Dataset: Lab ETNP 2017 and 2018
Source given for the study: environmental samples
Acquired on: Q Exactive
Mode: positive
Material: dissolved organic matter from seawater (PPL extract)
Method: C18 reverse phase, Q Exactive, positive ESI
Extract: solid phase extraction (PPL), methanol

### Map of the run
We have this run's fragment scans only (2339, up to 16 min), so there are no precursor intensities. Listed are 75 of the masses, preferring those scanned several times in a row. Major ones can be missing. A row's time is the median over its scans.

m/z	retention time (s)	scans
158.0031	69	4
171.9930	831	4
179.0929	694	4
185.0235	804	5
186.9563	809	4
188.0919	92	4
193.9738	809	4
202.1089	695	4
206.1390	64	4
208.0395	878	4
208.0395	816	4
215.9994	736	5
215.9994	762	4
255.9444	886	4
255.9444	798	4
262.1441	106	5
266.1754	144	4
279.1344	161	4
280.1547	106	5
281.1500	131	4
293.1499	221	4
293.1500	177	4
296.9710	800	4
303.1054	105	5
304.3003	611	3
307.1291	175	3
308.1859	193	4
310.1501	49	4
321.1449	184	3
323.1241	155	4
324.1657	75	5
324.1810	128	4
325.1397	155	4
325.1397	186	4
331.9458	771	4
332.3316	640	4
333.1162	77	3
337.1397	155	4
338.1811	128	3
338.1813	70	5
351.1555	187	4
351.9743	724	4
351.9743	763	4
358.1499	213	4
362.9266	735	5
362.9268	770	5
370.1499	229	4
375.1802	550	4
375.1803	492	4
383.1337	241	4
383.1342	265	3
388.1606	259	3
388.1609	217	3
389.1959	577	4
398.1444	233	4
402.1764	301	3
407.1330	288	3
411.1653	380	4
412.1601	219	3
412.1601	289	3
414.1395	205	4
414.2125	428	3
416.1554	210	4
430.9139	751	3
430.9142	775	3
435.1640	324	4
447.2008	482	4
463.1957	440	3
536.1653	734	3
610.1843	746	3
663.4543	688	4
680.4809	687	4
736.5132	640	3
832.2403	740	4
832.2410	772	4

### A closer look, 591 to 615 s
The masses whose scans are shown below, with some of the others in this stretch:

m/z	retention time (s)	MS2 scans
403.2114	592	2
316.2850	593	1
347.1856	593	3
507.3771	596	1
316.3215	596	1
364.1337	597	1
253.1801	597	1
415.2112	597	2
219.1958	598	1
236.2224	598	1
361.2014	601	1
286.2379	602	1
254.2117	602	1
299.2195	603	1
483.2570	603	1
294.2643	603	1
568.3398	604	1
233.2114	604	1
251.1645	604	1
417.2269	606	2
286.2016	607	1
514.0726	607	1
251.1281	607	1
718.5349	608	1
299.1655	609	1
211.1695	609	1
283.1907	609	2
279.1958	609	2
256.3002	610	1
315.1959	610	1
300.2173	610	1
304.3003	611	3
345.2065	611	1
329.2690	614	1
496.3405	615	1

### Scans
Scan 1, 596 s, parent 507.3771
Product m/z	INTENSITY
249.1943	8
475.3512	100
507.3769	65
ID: Likely formula C27H52N2O5 ([M+Na]+, ion C27H52N2NaO5+). Confidence 0.80.
Assigned peaks:
  507.3769: C27H52N2NaO5+ (precursor)
  475.3512: C26H48N2NaO4+ (CH4O lost)
  249.1943: C13H26N2NaO+

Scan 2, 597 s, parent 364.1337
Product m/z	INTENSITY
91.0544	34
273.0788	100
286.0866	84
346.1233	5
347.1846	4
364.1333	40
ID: Best ion formula, uncertain: C25H18NO2+. Confidence 0.62.
Assigned peaks:
  364.1333: C25H18NO2+ (precursor)
  346.1233: C25H16NO+ (H2O lost)
  286.0866: C19H12NO2+ (C6H6 lost)
  273.0788: C18H11NO2+•
  91.0544: C7H7+

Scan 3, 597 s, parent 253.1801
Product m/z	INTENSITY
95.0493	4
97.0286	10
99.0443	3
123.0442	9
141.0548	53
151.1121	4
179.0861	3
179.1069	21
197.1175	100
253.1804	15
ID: Likely formula C15H24O3 ([M+H]+, ion C15H25O3+). Confidence 0.94.
Assigned peaks:
  253.1804: C15H25O3+ (precursor)
  197.1175: C11H17O3+ (C4H8 lost)
  179.1069: C11H15O2+ (C4H10O lost)
  141.0548: C7H9O3+
  123.0442: C7H7O2+
  97.0286: C5H5O2+
Ranked candidates for C15H24O3 [M+H]+:
  5,7-ditert-butyl-8-oxabicyclo[3.2.1]octane-3,6-dione, CC(C)(C)C1C(=O)C2(C(C)(C)C)CC(=O)CC1O2 0.09
  CC(C)(C)CC(=O)C=CC=CC(=O)OC(C)(C)C (in silico) 0.04
  none of these 0.87

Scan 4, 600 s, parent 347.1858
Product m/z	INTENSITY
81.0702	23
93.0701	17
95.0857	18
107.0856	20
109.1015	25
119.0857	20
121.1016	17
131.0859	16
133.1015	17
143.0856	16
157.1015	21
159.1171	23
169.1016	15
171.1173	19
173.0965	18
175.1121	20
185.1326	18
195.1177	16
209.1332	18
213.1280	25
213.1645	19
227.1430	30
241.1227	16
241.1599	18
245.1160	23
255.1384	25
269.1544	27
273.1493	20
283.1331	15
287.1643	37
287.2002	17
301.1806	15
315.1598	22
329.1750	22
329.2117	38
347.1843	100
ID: Ion formula C20H27O5+; adduct and structure open. Confidence 1.00.
Assigned peaks:
  347.1843: C20H27O5+ (precursor)
  329.1750: C20H25O4+ (H2O lost)
  315.1598: C19H23O4+ (CH4O lost)
  301.1806: C19H25O3+ (CH2O2 lost)
  287.1643: C18H23O3+ (C2H4O2 lost)
  283.1331: C18H19O3+
  273.1493: C17H21O3+ (C3H6O2 lost)
  269.1544: C18H21O2+ (C2H6O3 lost)
  255.1384: C17H19O2+ (C3H8O3 lost)
  241.1599: C17H21O+
  241.1227: C16H17O2+
  227.1430: C16H19O+
  213.1645: C16H21+
  213.1280: C15H17O+
  209.1332: C16H17+
  195.1177: C15H15+
  185.1326: C14H17+
  175.1121: C12H15O+
  173.0965: C12H13O+
  171.1173: C13H15+
  169.1016: C13H13+
  159.1171: C12H15+
  157.1015: C12H13+
  143.0856: C11H11+
  133.1015: C10H13+
  131.0859: C10H11+
  121.1016: C9H13+
  119.0857: C9H11+
  109.1015: C8H13+
  107.0856: C8H11+
  95.0857: C7H11+
  93.0701: C7H9+
  81.0702: C6H9+

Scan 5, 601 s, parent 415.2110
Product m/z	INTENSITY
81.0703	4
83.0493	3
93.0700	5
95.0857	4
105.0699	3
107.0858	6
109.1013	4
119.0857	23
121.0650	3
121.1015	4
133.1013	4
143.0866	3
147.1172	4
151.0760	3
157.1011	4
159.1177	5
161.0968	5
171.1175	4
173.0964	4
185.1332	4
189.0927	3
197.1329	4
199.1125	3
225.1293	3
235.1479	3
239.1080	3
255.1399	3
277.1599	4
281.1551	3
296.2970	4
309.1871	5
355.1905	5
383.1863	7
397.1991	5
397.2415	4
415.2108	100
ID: [M+H]+ of C24H30O6; best candidate, uncertain: Eplerenone, COC(=O)C1CC2=CC(=O)CCC2(C)C23OC2CC2(C)C(CCC24CCC(=O)O4)C13. This scan alone may not settle the call. Confidence 0.62.
Assigned peaks:
  415.2108: C24H31O6+ (precursor)
  383.1863: C23H27O5+ (CH4O lost)
  355.1905: C22H27O4+ (C2H4O2 lost)
  281.1551: C19H21O2+
  277.1599: C20H21O+
  239.1080: C16H15O2+
  235.1479: C18H19+
  199.1125: C14H15O+
  197.1329: C15H17+
  185.1332: C14H17+
  173.0964: C12H13O+
  171.1175: C13H15+
  161.0968: C11H13O+
  159.1177: C12H15+
  157.1011: C12H13+
  151.0760: C9H11O2+
  147.1172: C11H15+
  143.0866: C11H11+
  133.1013: C10H13+
  121.1015: C9H13+
  121.0650: C8H9O+
  119.0857: C9H11+
  109.1013: C8H13+
  107.0858: C8H11+
  105.0699: C8H9+
  95.0857: C7H11+
  93.0700: C7H9+
  83.0493: C5H7O+
  81.0703: C6H9+
Ranked candidates for C24H30O6 [M+H]+:
  Eplerenone, COC(=O)C1CC2=CC(=O)CCC2(C)C23OC2CC2(C)C(CCC24CCC(=O)O4)C13 0.62
  none of these 0.38

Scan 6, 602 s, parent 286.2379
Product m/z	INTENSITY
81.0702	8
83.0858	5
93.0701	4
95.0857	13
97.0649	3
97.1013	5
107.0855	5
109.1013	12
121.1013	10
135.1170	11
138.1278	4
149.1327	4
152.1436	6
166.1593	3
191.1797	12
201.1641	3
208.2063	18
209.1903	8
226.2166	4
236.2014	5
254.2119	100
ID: Likely formula C16H31NO3 ([M+H]+, ion C16H32NO3+). Confidence 0.99.
Assigned peaks:
  254.2119: C15H28NO2+ (CH4O lost)
  236.2014: C15H26NO+
  226.2166: C14H28NO+ (C2H4O2 lost)
  209.1903: C14H25O+ (C2H7NO2 lost)
  208.2063: C14H26N+ (C2H6O3 lost)
  191.1797: C14H23+
  152.1436: C10H18N+
  138.1278: C9H16N+
  135.1170: C10H15+
  121.1013: C9H13+
  109.1013: C8H13+
  107.0855: C8H11+
  97.1013: C7H13+
  95.0857: C7H11+
  93.0701: C7H9+
  83.0858: C6H11+
  81.0702: C6H9+

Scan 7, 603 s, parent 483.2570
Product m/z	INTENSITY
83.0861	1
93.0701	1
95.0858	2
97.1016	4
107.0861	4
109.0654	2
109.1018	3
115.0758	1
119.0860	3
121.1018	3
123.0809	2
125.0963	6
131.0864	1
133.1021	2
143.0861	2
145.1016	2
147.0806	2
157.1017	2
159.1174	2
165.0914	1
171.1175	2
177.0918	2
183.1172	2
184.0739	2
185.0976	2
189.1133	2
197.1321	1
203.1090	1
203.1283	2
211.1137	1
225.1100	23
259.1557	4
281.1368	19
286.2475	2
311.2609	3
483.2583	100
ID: Likely formula C23H40O9 ([M+Na]+, ion C23H40NaO9+). Confidence 0.96.
Assigned peaks:
  483.2583: C23H40NaO9+ (precursor)
  281.1368: C13H22NaO5+
  225.1100: C10H18NaO4+
  203.1283: C10H19O4+
  197.1321: C15H17+
  189.1133: C9H17O4+
  183.1172: C14H15+
  177.0918: C11H13O2+
  171.1175: C13H15+
  165.0914: C10H13O2+
  159.1174: C12H15+
  157.1017: C12H13+
  147.0806: C10H11O+
  145.1016: C11H13+
  143.0861: C11H11+
  133.1021: C10H13+
  131.0864: C10H11+
  125.0963: C8H13O+
  123.0809: C8H11O+
  121.1018: C9H13+
  119.0860: C9H11+
  115.0758: C6H11O2+
  109.1018: C8H13+
  109.0654: C7H9O+
  107.0861: C8H11+
  97.1016: C7H13+
  95.0858: C7H11+
  93.0701: C7H9+
  83.0861: C6H11+

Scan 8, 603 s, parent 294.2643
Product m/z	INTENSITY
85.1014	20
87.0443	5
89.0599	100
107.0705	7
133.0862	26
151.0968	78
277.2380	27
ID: Likely formula C15H32O4 ([M+NH4]+, ion C15H36NO4+). Confidence 0.99. Likely class: Organooxygen compounds.
Assigned peaks:
  277.2380: C15H33O4+ (NH3 lost)
  151.0968: C6H15O4+
  107.0705: C4H11O3+
  87.0443: C4H7O2+
  85.1014: C6H13+
Ranked candidates for C15H32O4 [M+NH4]+:
  2-[2-(2-nonoxyethoxy)ethoxy]ethanol, CCCCCCCCCOCCOCCOCCO 0.45
  2-[2-[2-(7-methyloctoxy)ethoxy]ethoxy]ethanol, CC(C)CCCCCCOCCOCCOCCO 0.04
  none of these 0.51

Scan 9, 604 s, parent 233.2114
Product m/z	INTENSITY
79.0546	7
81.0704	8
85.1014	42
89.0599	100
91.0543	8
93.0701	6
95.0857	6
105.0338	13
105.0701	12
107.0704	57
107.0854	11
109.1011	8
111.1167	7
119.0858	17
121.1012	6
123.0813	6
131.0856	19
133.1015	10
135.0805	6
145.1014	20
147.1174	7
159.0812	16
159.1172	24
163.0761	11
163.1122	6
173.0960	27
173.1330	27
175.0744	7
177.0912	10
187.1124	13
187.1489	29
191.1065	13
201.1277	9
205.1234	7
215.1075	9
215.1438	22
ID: Likely formula C13H28O3 ([M+H]+, ion C13H29O3+).

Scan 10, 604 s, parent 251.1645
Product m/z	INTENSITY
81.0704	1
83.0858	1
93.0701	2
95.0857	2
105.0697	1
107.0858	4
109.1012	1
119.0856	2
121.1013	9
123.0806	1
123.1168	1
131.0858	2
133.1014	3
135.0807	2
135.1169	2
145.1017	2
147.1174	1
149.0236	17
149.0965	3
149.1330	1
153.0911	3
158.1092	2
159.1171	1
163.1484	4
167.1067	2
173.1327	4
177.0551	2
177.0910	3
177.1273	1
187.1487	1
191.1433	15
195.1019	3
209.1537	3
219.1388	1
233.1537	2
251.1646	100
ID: Likely formula C15H22O3 ([M+H]+, ion C15H23O3+). Confidence 0.88.
Assigned peaks:
  251.1646: C15H23O3+ (precursor)
  233.1537: C15H21O2+ (H2O lost)
  219.1388: C14H19O2+ (CH4O lost)
  209.1537: C13H21O2+ (C2H2O lost)
  195.1019: C11H15O3+ (C4H8 lost)
  191.1433: C13H19O+ (C2H4O2 lost)
  187.1487: C14H19+ (CH2O2 + H2O lost)
  177.1273: C12H17O+ (C3H6O2 lost)
  177.0910: C11H13O2+ (C4H10O lost)
  173.1327: C13H17+ (C2H6O3 lost)
  167.1067: C10H15O2+ (C5H8O lost)
  163.1484: C12H19+ (C3H4O3 lost)
  159.1171: C12H15+ (C3H8O3 lost)
  153.0911: C9H13O2+ (C6H10O lost)
  149.1330: C11H17+
  149.0965: C10H13O+
  147.1174: C11H15+
  145.1017: C11H13+
  135.1169: C10H15+
  135.0807: C9H11O+
  133.1014: C10H13+
  131.0858: C10H11+
  123.1168: C9H15+
  123.0806: C8H11O+
  121.1013: C9H13+
  119.0856: C9H11+
  109.1012: C8H13+
  107.0858: C8H11+
  105.0697: C8H9+
  95.0857: C7H11+
  93.0701: C7H9+
  83.0858: C6H11+
  81.0704: C6H9+

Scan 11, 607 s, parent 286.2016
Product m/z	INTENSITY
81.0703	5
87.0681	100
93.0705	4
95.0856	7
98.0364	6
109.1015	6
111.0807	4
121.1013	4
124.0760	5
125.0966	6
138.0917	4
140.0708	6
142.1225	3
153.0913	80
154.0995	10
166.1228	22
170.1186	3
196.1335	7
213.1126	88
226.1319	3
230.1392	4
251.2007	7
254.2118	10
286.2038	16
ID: Best ion formula, uncertain: C15H28NO4+. Confidence 0.84.
Assigned peaks:
  286.2038: C15H28NO4+ (precursor)
  230.1392: C11H20NO4+ (C4H8 lost)
  213.1126: C11H17O4+ (C4H11N lost)
  196.1335: C11H18NO2+ (C4H10O2 lost)
  166.1228: C10H16NO+
  153.0913: C9H13O2+
  125.0966: C8H13O+
  121.1013: C9H13+
  111.0807: C7H11O+
  109.1015: C8H13+
  95.0856: C7H11+
  81.0703: C6H9+

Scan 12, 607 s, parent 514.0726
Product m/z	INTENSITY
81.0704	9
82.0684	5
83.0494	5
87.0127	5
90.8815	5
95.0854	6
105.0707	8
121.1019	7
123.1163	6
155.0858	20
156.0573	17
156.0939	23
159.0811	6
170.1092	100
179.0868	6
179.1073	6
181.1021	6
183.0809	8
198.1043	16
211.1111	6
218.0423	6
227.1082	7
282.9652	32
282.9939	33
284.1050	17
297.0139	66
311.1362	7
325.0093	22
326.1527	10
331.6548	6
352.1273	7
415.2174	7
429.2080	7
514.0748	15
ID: Candidate ion formulas, none certain: C18H22NNaO13P+, score 0.25. Small ions: 155.0858 C12H11+, 121.1019 C9H13+, 95.0854 C7H11+, 83.0494 C5H7O+, 81.0704 C6H9+.

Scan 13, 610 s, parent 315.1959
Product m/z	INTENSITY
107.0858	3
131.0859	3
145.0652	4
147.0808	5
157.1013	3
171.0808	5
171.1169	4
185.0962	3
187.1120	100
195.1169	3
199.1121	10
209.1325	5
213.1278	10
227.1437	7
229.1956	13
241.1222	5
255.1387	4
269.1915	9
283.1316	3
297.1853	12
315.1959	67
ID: C20H26O3, [M+H]+: 1,4a-dimethyl-9-oxo-7-propan-2-yl-3,4,10,10a-tetrahydro-2H-phenanthrene-1-carboxylic acid or an isomer (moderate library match). CC(C)c1ccc2c(c1)C(=O)CC1C(C)(C(=O)O)CCCC21C. (Lipids and lipid-like molecules / Prenol lipids).
Assigned peaks:
  315.1959: C20H27O3+ (precursor)
  269.1915: C19H25O+ (CH2O2 lost)
  227.1437: C16H19O+ (C4H8O2 lost)
  213.1278: C15H17O+
  209.1325: C16H17+
  199.1121: C14H15O+
  187.1120: C13H15O+
  171.0808: C12H11O+
  147.0808: C10H11O+
  145.0652: C10H9O+
  131.0859: C10H11+

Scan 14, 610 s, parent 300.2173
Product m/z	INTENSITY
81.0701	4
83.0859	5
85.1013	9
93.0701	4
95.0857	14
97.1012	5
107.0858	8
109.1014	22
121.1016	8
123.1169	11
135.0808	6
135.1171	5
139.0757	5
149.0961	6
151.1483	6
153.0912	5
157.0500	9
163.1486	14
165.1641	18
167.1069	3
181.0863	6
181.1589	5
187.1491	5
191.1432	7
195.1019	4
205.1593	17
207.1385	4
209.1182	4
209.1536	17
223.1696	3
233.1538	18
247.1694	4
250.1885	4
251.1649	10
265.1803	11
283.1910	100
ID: Ion formula C16H30NO4+; adduct and structure open. Confidence 1.00.
Assigned peaks:
  283.1910: C16H27O4+ (NH3 lost)
  265.1803: C16H25O3+ (H2O + NH3 lost)
  251.1649: C15H23O3+
  247.1694: C16H23O2+ (2 H2O + NH3 lost)
  233.1538: C15H21O2+
  209.1536: C13H21O2+ (C3H9NO2 lost)
  205.1593: C14H21O+
  191.1432: C13H19O+
  187.1491: C14H19+
  181.1589: C12H21O+
  165.1641: C12H21+
  163.1486: C12H19+
  157.0500: C7H9O4+
  153.0912: C9H13O2+
  151.1483: C11H19+
  149.0961: C10H13O+
  139.0757: C8H11O2+
  135.1171: C10H15+
  135.0808: C9H11O+
  123.1169: C9H15+
  121.1016: C9H13+
  109.1014: C8H13+
  107.0858: C8H11+
  97.1012: C7H13+
  95.0857: C7H11+
  93.0701: C7H9+
  85.1013: C6H13+
  83.0859: C6H11+

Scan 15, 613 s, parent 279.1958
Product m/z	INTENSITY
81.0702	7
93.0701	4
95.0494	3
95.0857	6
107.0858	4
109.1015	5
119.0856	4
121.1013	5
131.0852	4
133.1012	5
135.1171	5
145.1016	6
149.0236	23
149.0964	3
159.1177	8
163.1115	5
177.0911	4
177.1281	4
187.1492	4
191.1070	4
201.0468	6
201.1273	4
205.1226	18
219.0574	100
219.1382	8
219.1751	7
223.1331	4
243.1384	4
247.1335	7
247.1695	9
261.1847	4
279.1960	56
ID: Ion formula C17H27O3+; adduct and structure open.

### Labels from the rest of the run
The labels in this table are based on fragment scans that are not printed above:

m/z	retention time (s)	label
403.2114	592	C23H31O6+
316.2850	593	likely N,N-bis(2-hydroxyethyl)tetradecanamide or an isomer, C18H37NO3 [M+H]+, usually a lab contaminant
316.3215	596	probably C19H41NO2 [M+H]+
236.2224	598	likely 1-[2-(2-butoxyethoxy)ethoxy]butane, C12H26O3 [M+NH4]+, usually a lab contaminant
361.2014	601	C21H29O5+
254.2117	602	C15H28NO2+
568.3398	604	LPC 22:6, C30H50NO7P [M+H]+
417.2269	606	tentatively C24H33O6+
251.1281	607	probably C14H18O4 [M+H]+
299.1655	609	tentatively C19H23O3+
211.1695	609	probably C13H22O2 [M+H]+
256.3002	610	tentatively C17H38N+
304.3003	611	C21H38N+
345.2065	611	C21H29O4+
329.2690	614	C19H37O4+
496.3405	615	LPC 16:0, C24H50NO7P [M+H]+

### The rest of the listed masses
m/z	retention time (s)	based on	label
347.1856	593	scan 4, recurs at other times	C20H27O5+ (perhaps background, or a peak's tail)
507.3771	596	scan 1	probably C27H52N2O5 [M+Na]+
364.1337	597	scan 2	tentatively C25H18NO2+
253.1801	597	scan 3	probably C15H24O3 [M+H]+
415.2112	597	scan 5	tentatively Eplerenone, C24H30O6 [M+H]+
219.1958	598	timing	probably [M+H]+ of the molecule that gives 236.2224 (likely 1-[2-(2-butoxyethoxy)ethoxy]butane), usually a lab contaminant
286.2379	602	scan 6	probably C16H31NO3 [M+H]+
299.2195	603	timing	probably [M+Na]+ of the molecule that gives 294.2643 (C15H32O4)
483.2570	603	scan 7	probably C23H40O9 [M+Na]+
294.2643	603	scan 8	probably C15H32O4 [M+NH4]+
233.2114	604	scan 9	probably C13H28O3 [M+H]+
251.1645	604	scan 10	probably C15H22O3 [M+H]+
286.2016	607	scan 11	tentatively C15H28NO4+
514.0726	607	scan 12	unknown
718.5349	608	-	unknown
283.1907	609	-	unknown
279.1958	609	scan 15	probably C17H27O3+
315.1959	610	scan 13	tentatively 1,4a-dimethyl-9-oxo-7-propan-2-yl-3,4,10,10a-tetrahydro-2H-phenanthrene-1-carboxylic acid or an isomer, C20H26O3 [M+H]+
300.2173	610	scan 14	C16H30NO4+

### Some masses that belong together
- At 598 s, 2 masses probably come from one molecule, likely 1-[2-(2-butoxyethoxy)ethoxy]butane (C12H26O3), usually a lab contaminant: 236.2224 [M+NH4]+ and 219.1958 [M+H]+.
- At 603 s, 2 masses probably come from one molecule, C15H32O4: 294.2643 [M+NH4]+ and 299.2195 [M+Na]+.